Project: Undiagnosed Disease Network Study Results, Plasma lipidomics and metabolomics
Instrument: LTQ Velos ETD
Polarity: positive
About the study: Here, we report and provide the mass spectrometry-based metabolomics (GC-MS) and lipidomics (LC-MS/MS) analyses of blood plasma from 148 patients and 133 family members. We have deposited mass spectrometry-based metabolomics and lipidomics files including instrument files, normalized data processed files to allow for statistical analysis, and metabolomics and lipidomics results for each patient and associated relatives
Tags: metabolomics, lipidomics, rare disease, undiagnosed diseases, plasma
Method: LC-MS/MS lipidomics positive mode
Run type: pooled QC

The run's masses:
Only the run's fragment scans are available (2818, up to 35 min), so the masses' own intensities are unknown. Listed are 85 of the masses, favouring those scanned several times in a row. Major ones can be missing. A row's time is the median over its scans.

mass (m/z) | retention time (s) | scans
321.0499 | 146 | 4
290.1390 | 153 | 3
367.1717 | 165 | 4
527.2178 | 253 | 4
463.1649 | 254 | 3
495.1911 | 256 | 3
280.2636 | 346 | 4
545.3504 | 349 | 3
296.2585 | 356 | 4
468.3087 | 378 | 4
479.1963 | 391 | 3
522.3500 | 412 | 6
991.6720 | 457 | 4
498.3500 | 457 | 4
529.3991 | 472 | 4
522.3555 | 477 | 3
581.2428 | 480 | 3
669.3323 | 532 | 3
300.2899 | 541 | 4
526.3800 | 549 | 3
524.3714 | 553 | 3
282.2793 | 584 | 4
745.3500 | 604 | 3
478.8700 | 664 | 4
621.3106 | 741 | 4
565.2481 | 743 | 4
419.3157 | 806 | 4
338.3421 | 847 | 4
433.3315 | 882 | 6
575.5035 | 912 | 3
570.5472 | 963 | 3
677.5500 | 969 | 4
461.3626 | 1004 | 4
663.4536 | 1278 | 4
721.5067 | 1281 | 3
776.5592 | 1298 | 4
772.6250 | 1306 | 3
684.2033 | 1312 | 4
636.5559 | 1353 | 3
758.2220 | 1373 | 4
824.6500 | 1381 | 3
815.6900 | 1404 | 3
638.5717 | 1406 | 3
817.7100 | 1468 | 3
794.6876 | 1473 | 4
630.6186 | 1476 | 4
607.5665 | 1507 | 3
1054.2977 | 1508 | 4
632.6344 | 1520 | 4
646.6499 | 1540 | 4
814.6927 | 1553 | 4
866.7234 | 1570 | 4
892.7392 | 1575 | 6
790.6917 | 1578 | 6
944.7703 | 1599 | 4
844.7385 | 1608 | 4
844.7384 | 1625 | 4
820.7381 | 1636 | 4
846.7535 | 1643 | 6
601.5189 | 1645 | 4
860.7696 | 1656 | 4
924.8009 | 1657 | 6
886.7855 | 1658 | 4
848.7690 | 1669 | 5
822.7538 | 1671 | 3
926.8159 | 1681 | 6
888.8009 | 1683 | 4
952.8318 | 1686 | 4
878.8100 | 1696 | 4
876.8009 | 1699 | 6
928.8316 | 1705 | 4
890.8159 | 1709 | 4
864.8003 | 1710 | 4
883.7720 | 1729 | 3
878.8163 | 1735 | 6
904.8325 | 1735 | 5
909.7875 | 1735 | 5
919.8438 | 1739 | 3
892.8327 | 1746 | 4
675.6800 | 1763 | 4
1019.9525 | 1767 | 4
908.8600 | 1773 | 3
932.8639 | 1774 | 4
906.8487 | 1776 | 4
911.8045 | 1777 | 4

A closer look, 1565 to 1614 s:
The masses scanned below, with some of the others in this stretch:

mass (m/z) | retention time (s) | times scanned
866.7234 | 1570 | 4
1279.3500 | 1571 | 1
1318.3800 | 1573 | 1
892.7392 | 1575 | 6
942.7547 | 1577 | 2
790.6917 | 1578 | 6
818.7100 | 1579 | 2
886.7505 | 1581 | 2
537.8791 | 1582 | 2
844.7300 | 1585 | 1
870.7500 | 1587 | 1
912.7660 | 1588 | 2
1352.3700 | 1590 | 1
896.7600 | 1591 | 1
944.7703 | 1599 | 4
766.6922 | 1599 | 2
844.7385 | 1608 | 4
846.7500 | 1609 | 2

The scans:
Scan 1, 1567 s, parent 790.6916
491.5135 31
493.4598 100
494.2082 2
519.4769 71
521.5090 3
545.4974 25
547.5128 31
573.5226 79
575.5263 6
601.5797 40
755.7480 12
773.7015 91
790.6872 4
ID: The ion is C49H92NO6+. Confidence 0.98. Likely class: Glycerolipids. This scan alone may not settle the call.
Peaks:
- 790.6872 C49H92NO6+ precursor
- 601.5797 C40H75NO2+•
- 573.5226 C38H69O3+
- 519.4769 C34H63O3+
- 493.4598 C32H61O3+

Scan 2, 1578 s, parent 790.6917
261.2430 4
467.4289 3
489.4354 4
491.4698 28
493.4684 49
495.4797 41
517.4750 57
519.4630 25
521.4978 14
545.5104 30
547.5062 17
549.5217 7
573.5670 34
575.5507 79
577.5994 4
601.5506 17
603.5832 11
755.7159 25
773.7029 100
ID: The ion is C49H92NO6+. This scan alone may not settle the call.

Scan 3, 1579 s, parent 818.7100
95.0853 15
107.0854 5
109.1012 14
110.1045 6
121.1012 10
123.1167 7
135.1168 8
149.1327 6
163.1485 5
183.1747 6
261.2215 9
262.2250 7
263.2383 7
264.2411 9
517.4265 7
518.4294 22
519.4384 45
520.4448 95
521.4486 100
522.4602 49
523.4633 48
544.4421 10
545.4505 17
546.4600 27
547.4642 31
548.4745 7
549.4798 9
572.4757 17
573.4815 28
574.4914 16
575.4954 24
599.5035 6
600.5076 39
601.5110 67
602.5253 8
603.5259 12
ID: Best ion formula, uncertain: C51H94NO6+. What was isolated is the M+2 isotope of that ion.

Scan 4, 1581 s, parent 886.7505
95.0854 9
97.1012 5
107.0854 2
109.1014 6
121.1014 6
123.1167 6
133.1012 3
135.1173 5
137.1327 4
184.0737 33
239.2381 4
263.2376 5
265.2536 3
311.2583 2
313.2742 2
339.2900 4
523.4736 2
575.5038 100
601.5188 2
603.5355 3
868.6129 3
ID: By mass alone: 123.1167 C9H15+, 121.1014 C9H13+, 109.1014 C8H13+, 95.0854 C7H11+.

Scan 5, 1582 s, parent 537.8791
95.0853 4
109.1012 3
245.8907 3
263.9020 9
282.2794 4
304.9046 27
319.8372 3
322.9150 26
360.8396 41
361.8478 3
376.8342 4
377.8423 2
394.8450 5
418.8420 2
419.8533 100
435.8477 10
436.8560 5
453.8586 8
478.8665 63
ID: Likely inorganic or metal-containing ion. Confidence 0.80.

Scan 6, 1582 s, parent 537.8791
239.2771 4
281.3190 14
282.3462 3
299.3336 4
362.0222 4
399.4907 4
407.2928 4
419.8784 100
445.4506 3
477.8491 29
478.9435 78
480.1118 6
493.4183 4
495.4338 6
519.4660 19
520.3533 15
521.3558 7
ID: Likely inorganic or metal-containing ion. Confidence 0.80.

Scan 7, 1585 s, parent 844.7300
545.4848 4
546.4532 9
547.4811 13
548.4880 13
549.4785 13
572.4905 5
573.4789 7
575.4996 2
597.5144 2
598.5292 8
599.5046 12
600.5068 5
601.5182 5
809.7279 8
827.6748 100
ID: The ion is C53H96NO6+. What was isolated is the M+2 isotope of that ion.

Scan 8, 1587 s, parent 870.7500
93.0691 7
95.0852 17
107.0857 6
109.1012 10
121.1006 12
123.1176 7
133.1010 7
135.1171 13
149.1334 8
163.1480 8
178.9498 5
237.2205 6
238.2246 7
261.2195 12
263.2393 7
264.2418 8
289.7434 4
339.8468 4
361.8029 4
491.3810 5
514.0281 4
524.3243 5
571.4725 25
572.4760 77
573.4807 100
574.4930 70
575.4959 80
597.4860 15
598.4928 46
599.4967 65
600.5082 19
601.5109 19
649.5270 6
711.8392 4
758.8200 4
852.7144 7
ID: Best ion formula, uncertain: C55H100NO6+. This scan alone may not settle the call.

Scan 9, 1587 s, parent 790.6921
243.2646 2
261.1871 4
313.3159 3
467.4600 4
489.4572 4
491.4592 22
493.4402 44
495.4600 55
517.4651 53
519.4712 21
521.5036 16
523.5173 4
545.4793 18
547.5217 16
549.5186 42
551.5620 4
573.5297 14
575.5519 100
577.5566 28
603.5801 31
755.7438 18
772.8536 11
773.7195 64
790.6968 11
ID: Best ion formula, uncertain: C49H92NO6+.

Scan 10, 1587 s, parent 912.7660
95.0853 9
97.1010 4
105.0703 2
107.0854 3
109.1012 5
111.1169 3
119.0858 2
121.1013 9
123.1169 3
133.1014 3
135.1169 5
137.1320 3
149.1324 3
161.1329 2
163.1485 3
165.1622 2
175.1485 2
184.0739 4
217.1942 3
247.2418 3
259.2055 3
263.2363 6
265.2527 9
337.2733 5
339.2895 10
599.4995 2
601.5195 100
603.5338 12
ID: Best ion formula, uncertain: C57H102NO7+.
Peaks:
- 603.5338 C39H71O4+
- 601.5195 C39H69O4+
- 339.2895 C21H39O3+
- 337.2733 C21H37O3+
- 265.2527 C18H33O+
- 263.2363 C18H31O+
- 135.1169 C10H15+
- 121.1013 C9H13+
- 109.1012 C8H13+
- 95.0853 C7H11+

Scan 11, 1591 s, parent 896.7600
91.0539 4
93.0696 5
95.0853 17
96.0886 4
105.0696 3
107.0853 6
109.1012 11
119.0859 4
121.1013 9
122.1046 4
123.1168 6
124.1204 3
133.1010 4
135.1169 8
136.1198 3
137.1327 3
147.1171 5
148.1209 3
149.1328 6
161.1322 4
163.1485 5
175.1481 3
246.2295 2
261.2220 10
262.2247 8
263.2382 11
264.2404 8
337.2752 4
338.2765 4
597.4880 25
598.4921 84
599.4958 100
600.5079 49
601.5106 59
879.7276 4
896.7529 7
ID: Best ion formula, uncertain: C57H100NO6+. What was isolated is the M+2 isotope of that ion.

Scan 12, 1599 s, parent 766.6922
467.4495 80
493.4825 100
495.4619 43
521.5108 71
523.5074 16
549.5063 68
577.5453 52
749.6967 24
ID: The ion is C47H92NO6+. This scan alone may not settle the call.

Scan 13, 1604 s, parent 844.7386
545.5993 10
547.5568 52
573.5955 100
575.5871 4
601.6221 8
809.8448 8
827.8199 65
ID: The ion is C53H98NO6+. This scan alone may not settle the call.

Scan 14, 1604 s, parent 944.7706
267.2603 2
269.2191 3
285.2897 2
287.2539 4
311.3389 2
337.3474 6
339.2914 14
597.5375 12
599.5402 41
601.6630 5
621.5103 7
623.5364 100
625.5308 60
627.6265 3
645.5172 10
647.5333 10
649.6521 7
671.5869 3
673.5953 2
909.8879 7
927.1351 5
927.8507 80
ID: Best ion formula, uncertain: C61H102NO6+.

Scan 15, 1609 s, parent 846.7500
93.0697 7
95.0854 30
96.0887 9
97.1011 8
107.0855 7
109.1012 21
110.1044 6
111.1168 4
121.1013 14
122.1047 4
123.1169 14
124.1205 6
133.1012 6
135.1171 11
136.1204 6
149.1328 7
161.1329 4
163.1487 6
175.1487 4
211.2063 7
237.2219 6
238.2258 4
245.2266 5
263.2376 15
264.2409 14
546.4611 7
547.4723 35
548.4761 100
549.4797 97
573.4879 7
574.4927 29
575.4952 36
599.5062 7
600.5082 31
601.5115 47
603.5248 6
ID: Best ion formula, uncertain: C53H98NO6+. What was isolated is the M+2 isotope of that ion.

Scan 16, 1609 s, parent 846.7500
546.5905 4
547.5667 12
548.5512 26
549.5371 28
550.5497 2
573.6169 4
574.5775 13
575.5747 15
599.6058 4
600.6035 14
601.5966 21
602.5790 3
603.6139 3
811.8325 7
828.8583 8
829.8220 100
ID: Best ion formula, uncertain: C53H98NO6+. What was isolated is the M+2 isotope of that ion.

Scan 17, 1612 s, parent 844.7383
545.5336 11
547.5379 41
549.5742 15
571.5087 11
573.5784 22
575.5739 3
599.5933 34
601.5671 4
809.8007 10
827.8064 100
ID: The ion is C53H98NO6+. This scan alone may not settle the call. Some main peaks are unassigned, so the spectrum may be mixed.

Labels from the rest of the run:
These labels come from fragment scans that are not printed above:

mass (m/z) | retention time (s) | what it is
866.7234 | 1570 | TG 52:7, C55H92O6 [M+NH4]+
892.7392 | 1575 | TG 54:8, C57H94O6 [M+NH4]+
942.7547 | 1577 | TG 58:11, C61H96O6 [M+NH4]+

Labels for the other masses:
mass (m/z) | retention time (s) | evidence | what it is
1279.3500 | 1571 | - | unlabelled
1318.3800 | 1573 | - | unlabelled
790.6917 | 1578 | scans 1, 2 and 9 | probably C49H92NO6+
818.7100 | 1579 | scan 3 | perhaps an isotope peak of C51H94NO6+
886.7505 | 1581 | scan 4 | unlabelled
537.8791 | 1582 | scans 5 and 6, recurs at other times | probably an inorganic or metal-containing ion (perhaps background, or a peak's tail)
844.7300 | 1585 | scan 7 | perhaps an isotope peak of C53H96NO6+
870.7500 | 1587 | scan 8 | tentatively C55H100NO6+
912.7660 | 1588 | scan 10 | tentatively C57H102NO7+
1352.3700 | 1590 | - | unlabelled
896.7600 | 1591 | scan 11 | perhaps an isotope peak of C57H100NO6+
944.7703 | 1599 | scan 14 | tentatively C61H102NO6+
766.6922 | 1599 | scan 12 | probably C47H92NO6+
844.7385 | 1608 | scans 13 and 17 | probably C53H98NO6+
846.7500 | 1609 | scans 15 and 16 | perhaps an isotope peak of C53H98NO6+